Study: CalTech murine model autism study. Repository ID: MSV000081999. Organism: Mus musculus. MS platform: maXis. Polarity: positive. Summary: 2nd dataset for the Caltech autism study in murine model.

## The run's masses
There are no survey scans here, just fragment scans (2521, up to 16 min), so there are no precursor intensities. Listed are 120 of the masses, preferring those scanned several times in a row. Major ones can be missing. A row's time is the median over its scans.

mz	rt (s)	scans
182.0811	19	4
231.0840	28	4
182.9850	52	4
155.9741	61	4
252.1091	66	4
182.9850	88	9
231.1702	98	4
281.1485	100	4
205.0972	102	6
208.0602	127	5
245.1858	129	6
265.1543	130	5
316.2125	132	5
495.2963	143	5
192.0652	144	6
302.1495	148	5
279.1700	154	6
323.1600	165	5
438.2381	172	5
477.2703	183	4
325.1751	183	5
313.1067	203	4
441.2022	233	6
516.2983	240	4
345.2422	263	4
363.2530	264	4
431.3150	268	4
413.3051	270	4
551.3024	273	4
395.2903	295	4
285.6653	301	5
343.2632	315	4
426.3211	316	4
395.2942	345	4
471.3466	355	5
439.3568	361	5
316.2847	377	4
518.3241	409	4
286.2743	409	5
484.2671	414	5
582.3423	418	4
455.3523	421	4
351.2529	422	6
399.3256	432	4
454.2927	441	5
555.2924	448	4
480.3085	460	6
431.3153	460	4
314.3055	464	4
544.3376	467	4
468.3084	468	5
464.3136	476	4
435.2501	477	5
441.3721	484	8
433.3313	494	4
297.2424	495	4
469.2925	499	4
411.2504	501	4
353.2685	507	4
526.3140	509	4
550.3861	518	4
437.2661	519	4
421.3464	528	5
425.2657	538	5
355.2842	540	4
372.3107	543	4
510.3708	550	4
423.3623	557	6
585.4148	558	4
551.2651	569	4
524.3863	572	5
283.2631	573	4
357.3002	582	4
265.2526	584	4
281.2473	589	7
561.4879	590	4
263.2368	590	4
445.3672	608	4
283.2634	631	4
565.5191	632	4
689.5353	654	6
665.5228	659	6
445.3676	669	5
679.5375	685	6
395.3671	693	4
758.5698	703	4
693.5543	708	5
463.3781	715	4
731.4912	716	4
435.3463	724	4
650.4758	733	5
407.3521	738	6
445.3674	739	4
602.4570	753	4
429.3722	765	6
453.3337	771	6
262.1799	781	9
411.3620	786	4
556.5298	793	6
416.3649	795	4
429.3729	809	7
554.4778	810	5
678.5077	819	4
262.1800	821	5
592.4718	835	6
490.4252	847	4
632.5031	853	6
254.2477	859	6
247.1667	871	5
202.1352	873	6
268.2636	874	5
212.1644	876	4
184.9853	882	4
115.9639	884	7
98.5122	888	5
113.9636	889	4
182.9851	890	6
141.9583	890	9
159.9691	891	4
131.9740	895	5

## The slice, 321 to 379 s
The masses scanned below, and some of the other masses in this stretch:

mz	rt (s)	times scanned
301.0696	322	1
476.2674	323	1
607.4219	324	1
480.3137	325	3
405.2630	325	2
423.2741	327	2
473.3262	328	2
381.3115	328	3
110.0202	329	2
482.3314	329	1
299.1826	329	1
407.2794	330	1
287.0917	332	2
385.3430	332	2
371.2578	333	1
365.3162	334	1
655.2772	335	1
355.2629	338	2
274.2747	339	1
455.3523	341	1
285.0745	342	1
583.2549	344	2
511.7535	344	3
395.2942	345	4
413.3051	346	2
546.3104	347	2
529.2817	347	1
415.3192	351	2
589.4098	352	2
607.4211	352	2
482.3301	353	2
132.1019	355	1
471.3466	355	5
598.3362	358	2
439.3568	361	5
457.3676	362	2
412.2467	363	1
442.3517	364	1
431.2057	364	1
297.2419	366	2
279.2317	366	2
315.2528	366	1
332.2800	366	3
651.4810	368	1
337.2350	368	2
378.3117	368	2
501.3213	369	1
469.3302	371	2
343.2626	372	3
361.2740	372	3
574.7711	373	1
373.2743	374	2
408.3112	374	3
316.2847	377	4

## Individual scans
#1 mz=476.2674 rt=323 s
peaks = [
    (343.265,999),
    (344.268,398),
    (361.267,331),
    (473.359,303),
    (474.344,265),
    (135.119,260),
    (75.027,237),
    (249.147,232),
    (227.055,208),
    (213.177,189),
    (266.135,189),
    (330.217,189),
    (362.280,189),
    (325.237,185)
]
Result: Best ion formula, uncertain: C23H42NO7S+. Much of the strong signal is not assigned to this ion.

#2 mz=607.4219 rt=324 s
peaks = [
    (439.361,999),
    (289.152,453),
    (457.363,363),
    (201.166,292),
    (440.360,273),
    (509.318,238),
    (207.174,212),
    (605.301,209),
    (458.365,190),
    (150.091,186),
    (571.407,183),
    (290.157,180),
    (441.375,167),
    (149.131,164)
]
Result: By mass alone: 150.091 C9H12NO+.

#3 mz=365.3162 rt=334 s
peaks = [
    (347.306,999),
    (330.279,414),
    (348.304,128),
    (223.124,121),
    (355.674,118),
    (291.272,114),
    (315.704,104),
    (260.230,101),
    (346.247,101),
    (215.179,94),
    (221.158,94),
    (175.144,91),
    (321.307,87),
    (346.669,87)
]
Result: Composition C22H41N2O2+; not identified further. (p = 0.99).
Peaks:
347.306 = C22H39N2O+ (loss of H2O)
330.279 = C22H36NO+ (loss of H2O + NH3)
175.144 = C8H19N2O2+ (loss of C14H22)

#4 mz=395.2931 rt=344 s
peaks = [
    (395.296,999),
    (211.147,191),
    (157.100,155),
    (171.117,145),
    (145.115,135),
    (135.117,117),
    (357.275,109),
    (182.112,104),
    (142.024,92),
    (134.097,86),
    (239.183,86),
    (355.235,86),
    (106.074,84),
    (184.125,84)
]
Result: Best ion formula, uncertain: C27H39O2+. This scan alone may not settle the call.

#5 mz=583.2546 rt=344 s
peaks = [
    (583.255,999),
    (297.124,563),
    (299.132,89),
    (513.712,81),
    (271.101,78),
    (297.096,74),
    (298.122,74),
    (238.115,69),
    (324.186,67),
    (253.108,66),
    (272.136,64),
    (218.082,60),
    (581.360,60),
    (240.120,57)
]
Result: C33H35N4O6+; most likely C33H34N4O6 as [M+H]+. No structure assigned. (p = 0.84).
Peaks:
583.255 = precursor
324.186 = C25H24+•
298.122 = C21H16NO+
297.124 = C20H15N3+•
297.096 = C12H15N3O6+•
272.136 = C12H20N2O5+•
253.108 = C14H13N4O+
240.120 = C10H16N4O3+•

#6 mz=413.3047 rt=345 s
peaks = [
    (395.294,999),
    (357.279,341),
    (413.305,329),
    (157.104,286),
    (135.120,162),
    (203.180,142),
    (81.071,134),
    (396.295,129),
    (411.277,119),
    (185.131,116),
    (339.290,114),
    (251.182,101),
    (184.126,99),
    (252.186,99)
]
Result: C27H41O3+; most likely C27H40O3 as [M+H]+. No structure assigned. (p = 0.81). Likely class: Steroids and steroid derivatives.
Peaks:
413.305 = precursor
395.294 = C27H39O2+ (loss of H2O)
357.279 = C24H37O2+ (loss of C3H4O)
203.180 = C15H23+
185.131 = C14H17+
81.071 = C6H9+
Candidates for C27H40O3 [M+H]+, with the chance of each:
Calcipotriol, C=C1C(=CC=C2CCCC3(C)C2CCC3C(C)C=CC(O)C2CC2)CC(O)CC1O, p=0.33
CCC(C)C=CC(C)C1CCC2C34C=CC5(CC(O)CCC5(C)C3=CCC12C)OO4, p=0.03
not listed, p=0.64

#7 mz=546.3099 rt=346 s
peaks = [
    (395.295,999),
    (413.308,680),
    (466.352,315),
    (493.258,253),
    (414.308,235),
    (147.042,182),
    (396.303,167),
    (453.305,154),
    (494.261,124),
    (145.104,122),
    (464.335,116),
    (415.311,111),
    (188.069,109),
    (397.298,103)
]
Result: Best ion formula, uncertain: C27H48NO8S+.

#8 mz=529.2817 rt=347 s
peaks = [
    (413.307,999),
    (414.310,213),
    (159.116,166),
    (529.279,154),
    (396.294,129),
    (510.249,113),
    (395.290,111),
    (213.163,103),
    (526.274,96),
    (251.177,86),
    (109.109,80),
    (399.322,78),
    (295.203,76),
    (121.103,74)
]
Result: Composition C27H45O8S+; not identified further. (p = 0.97). Likely class: Steroids and steroid derivatives.
Peaks:
529.279 = precursor
413.307 = C24H45O3S+ (loss of C3O5)
213.163 = C16H21+
159.116 = C12H15+

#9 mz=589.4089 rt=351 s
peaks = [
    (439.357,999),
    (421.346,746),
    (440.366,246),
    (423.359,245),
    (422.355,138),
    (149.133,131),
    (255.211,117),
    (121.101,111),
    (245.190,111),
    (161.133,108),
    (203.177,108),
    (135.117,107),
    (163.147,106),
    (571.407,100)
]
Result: C35H57O7+; most likely C35H56O7 as [M+H]+. No structure assigned. (p = 0.73).
Peaks:
440.366 = C30H48O2+•
439.357 = C30H47O2+ (loss of C5H10O5)
422.355 = C30H46O+•
421.346 = C30H45O+ (loss of C5H12O6)
255.211 = C19H27+
245.190 = C17H25O+
163.147 = C12H19+
161.133 = C12H17+
149.133 = C11H17+
135.117 = C10H15+
121.101 = C9H13+

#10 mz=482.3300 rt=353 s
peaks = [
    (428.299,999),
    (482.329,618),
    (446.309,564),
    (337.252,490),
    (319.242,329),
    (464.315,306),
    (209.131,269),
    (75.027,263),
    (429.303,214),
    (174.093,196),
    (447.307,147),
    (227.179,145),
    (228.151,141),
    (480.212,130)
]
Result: Tentatively CSCCNC(=O)CCC(C)C1CCC2C3C(O)CC4CC(O)CCC4(C)C3CC(O)C12C or a related isomer (C27H47NO4S, [M+H]+). (p = 0.52). Likely class: Steroids and steroid derivatives.
Peaks:
482.329 = precursor
446.309 = C27H44NO2S+ (loss of 2 H2O)
428.299 = C27H42NOS+ (loss of 3 H2O)
337.252 = C24H33O+
319.242 = C24H31+
228.151 = C16H20O+•
227.179 = C17H23+
209.131 = C16H17+
Candidates for C27H47NO4S [M+H]+, with the chance of each:
CSCCNC(=O)CCC(C)C1CCC2C3C(O)CC4CC(O)CCC4(C)C3CC(O)C12C, p=0.41
CSCCNC(=O)CCC(C)C1CCC2C3C(O)C(O)C4CC(O)CCC4(C)C3CCC12C, p=0.12
not listed, p=0.47

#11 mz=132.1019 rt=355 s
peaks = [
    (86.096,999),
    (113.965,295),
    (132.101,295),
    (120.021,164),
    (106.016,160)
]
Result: C6H14NO2+; most likely C6H13NO2 as [M+H]+. No structure assigned. (p = 0.97). Likely class: Carboxylic acids and derivatives.
Peaks:
132.101 = precursor
86.096 = C5H12N+ (loss of CH2O2)

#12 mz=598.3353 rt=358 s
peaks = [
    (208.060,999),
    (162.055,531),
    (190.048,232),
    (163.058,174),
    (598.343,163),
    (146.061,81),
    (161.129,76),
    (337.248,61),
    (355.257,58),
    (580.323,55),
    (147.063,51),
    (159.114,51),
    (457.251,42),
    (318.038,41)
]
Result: Best ion formula, uncertain: C34H48NO8+. This scan alone may not settle the call. (p = 0.75).
Peaks:
598.343 = precursor
208.060 = C10H10NO4+
162.055 = C9H8NO2+
146.061 = C9H8NO+

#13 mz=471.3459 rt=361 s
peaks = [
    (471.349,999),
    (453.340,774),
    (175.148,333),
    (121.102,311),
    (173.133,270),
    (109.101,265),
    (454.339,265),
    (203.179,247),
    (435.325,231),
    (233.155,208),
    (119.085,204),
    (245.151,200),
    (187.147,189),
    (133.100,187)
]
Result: C30H47O4+; most likely C30H46O4 as [M+H]+. No structure assigned.

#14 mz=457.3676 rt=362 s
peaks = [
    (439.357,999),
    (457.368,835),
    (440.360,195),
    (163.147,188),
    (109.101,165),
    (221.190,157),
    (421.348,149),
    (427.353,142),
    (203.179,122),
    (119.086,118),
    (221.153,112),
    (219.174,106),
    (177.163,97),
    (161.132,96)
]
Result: C30H49O3+; most likely C30H48O3 as [M+H]+. No structure assigned. (p = 0.85).
Peaks:
457.368 = precursor
439.357 = C30H47O2+ (loss of H2O)
221.190 = C15H25O+
221.153 = C14H21O2+
219.174 = C15H23O+
203.179 = C15H23+
177.163 = C13H21+
163.147 = C12H19+
161.132 = C12H17+
109.101 = C8H13+

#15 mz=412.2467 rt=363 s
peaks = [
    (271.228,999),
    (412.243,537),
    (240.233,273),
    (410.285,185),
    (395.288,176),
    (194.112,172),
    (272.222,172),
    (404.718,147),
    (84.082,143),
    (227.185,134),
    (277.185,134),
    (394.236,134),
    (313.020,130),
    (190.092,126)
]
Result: Lipid: LPE 13:0 (C18H38NO7P, [M+H]+).
Peaks:
412.243 = precursor
394.236 = C18H37NO6P+ (loss of H2O)
272.222 = C15H30NO3+ (loss of C3H9O4P)

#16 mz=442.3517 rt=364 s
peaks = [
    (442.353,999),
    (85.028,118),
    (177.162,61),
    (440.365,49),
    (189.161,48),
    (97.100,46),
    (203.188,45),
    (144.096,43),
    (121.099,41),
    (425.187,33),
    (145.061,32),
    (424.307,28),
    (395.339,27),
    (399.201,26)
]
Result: Composition C25H48NO5+; not identified further. This scan alone may not settle the call.

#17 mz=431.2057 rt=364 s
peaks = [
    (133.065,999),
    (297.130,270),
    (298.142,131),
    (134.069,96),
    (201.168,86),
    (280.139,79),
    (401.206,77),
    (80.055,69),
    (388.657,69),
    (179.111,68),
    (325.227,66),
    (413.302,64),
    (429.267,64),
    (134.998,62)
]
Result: Best ion formula, uncertain: C24H31O7+. (p = 0.61).
Peaks:
133.065 = C9H9O+

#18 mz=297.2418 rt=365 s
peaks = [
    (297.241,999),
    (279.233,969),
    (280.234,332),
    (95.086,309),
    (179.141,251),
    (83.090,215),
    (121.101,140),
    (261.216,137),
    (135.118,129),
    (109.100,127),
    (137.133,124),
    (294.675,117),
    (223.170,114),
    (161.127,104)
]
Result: Composition C18H33O3+; not identified further.

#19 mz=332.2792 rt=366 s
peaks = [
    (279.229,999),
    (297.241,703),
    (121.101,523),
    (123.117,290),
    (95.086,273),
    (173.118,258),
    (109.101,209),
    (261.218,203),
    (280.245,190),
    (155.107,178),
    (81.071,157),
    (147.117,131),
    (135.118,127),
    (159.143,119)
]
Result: C18H38NO4+; most likely C18H34O4 as [M+NH4]+. No structure assigned. (p = 0.77).
Peaks:
297.241 = C18H33O3+ (loss of H2O + NH3)
173.118 = C9H17O3+ (loss of C9H21NO)
155.107 = C9H15O2+
147.117 = C11H15+
123.117 = C9H15+
121.101 = C9H13+
109.101 = C8H13+
95.086 = C7H11+

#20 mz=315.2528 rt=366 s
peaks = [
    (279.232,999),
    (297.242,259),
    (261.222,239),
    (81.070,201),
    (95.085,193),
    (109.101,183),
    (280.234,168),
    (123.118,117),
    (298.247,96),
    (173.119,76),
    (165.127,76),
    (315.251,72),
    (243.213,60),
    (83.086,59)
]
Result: Comes out with scan 19, and together they fit one molecule, C18H34O4, as [M+NH4]+ there and [M+H]+ here. So this ion is probably C18H35O4+.
Peaks:
315.251 = precursor
297.242 = C18H33O3+ (loss of H2O)
279.232 = C18H31O2+ (loss of 2 H2O)
165.127 = C11H17O+
109.101 = C8H13+
95.085 = C7H11+
83.086 = C6H11+
81.070 = C6H9+

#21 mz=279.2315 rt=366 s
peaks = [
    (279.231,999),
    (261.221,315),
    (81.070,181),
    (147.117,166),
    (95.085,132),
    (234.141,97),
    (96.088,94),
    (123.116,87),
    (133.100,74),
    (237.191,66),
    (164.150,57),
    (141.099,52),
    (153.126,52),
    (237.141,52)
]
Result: Composition C18H31O2+; not identified further.

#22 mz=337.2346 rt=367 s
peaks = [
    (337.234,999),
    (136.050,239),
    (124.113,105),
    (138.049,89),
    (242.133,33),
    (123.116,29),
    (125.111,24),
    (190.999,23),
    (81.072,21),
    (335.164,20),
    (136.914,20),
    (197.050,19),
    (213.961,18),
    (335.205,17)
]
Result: Comes out with scan 19, and the two masses fit one molecule, C18H34O4, as [M+NH4]+ there and [M+Na]+ here. So this ion is probably C18H34NaO4+.

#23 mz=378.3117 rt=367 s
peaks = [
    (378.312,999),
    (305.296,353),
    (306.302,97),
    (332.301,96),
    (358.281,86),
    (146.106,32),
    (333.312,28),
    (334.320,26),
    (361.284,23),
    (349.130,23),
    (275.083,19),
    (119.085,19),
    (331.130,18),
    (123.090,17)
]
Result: Ranked ion formulas (unconfirmed): C22H40N3O2+ 0.63. Top candidate: [M+H]+ of C22H39N3O2. Assuming C22H40N3O2+: fragments: 361.284 C22H37N2O2+, 334.320 C21H40N3+, 305.296 C20H37N2+, 119.085 C9H11+.

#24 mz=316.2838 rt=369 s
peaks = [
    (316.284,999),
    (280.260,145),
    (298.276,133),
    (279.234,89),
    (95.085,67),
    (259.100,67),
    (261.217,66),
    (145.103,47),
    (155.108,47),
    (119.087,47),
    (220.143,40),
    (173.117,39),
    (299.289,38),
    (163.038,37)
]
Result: Best ion formula, uncertain: C18H38NO3+.

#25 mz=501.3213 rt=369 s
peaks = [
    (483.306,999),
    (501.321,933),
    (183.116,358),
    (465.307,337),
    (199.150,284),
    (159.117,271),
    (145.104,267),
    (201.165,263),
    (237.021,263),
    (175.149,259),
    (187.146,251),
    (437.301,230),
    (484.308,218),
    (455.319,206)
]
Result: By mass alone: 159.117 C12H15+.

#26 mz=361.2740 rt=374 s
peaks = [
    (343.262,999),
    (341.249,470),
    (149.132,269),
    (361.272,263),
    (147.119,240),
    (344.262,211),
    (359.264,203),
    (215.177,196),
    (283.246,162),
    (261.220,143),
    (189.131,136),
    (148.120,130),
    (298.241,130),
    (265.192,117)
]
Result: Composition C23H37O3+; not identified further.

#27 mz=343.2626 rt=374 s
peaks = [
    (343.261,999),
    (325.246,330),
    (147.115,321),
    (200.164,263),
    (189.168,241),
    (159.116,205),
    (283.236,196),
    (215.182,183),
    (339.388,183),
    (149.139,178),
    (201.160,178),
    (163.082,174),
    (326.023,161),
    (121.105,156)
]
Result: Composition C23H35O2+; not identified further. This scan alone may not settle the call. Much of the strong signal is not assigned to this ion.

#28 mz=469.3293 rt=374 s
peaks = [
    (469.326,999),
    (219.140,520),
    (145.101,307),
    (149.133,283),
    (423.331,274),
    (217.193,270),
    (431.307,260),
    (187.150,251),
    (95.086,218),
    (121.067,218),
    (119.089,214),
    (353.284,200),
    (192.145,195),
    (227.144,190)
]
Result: By mass alone: 145.101 C11H13+.

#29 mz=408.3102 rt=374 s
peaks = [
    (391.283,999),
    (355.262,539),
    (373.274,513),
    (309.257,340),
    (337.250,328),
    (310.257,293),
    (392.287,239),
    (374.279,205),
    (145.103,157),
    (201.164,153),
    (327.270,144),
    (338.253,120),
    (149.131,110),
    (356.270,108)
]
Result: Tentatively 12-Ketolithocholic acid, CC(CCC(=O)O)C1CCC2C3CCC4CC(O)CCC4(C)C3CC(=O)C12C or a related isomer (C24H38O4, [M+NH4]+). This scan alone may not settle the call. (p = 0.51).
Peaks:
391.283 = C24H39O4+ (loss of NH3)
373.274 = C24H37O3+ (loss of H2O + NH3)
356.270 = C24H36O2+•
355.262 = C24H35O2+ (loss of 2 H2O + NH3)
309.257 = C23H33+
201.164 = C15H21+
149.131 = C11H17+
Candidates for C24H38O4 [M+NH4]+, with the chance of each:
12-Ketolithocholic acid, CC(CCC(=O)O)C1CCC2C3CCC4CC(O)CCC4(C)C3CC(=O)C12C, p=0.19
CC(CCC(=O)O)C1CCC2C3CC(=O)C4CC(O)CCC4(C)C3CCC12C, p=0.05
CC(CCC(=O)O)C1CCC2C3CCC4CCCCC4(C)C3C(=O)C(O)C12C, p=0.03
not listed, p=0.73

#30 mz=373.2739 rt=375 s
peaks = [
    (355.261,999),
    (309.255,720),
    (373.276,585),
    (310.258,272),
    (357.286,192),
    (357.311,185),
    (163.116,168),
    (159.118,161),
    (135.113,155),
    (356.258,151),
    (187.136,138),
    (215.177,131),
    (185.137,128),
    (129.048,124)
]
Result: Elutes with scan 29, and the two masses fit one molecule, C24H38O4, as [M+NH4]+ there and [M+H-H2O]+ here. Going by this scan only: By mass alone: 135.113 C5H15N2O2+.

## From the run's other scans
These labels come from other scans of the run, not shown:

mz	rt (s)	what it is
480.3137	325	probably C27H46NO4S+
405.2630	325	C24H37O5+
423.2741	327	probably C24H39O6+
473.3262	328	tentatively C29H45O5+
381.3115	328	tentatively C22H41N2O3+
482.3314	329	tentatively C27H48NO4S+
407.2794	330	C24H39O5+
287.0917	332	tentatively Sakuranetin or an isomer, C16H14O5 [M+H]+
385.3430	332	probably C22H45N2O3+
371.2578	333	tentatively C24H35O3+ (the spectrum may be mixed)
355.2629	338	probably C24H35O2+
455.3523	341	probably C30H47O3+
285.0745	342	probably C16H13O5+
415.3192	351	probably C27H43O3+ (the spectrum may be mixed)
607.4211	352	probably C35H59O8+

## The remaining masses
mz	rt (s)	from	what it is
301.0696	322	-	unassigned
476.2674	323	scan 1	tentatively C23H42NO7S+ (the spectrum may be mixed)
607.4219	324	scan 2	unassigned
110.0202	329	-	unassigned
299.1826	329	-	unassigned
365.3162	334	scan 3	C22H41N2O2+
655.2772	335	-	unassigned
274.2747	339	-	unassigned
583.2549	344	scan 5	probably C33H34N4O6 [M+H]+
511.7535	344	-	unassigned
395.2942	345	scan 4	tentatively C27H39O2+
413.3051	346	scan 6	probably C27H40O3 [M+H]+
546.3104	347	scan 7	tentatively C27H48NO8S+
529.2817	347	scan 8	C27H45O8S+
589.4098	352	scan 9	probably C35H56O7 [M+H]+
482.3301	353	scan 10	tentatively CSCCNC(=O)CCC(C)C1CCC2C3C(O)CC4CC(O)CCC4(C)C3CC(O)C12C or an isomer, C27H47NO4S [M+H]+
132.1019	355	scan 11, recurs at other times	probably C6H13NO2 [M+H]+ (perhaps background, or a peak's tail)
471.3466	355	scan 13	probably C30H46O4 [M+H]+
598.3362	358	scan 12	tentatively C34H48NO8+
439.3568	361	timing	probably [M+H-H2O]+ of the molecule that gives 457.3676 (C30H48O3)
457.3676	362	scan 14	probably C30H48O3 [M+H]+
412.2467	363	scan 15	LPE 13:0, C18H38NO7P [M+H]+
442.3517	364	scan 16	probably C25H48NO5+
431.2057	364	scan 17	tentatively C24H31O7+
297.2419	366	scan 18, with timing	probably [M+H-H2O]+ of the molecule that gives 332.2800 (C18H34O4)
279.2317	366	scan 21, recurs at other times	probably C18H31O2+ (perhaps background, or a peak's tail)
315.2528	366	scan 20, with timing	probably [M+H]+ of the molecule that gives 332.2800 (C18H34O4)
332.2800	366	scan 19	probably C18H34O4 [M+NH4]+
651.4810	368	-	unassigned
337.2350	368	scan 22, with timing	probably [M+Na]+ of the molecule that gives 332.2800 (C18H34O4)
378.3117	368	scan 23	unassigned
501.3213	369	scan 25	unassigned
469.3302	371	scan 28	unassigned
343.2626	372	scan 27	probably C23H35O2+ (the spectrum may be mixed)
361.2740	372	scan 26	probably C23H37O3+
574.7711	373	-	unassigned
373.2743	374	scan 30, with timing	probably [M+H-H2O]+ of the molecule that gives 408.3112 (tentatively 12-Ketolithocholic acid or an isomer)
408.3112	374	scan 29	tentatively 12-Ketolithocholic acid or an isomer, C24H38O4 [M+NH4]+
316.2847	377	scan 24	tentatively C18H38NO3+

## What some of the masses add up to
- At 362 s, 2 masses probably come from one molecule, C30H48O3: 457.3676 [M+H]+ and 439.3568 [M+H-H2O]+.
- At 366 s, 4 masses probably come from one molecule, C18H34O4: 332.2800 [M+NH4]+, 315.2528 [M+H]+, 337.2350 [M+Na]+ and 297.2419 [M+H-H2O]+.
- At 374 s, 2 masses probably come from one molecule, tentatively 12-Ketolithocholic acid or an isomer (C24H38O4): 408.3112 [M+NH4]+ and 373.2743 [M+H-H2O]+.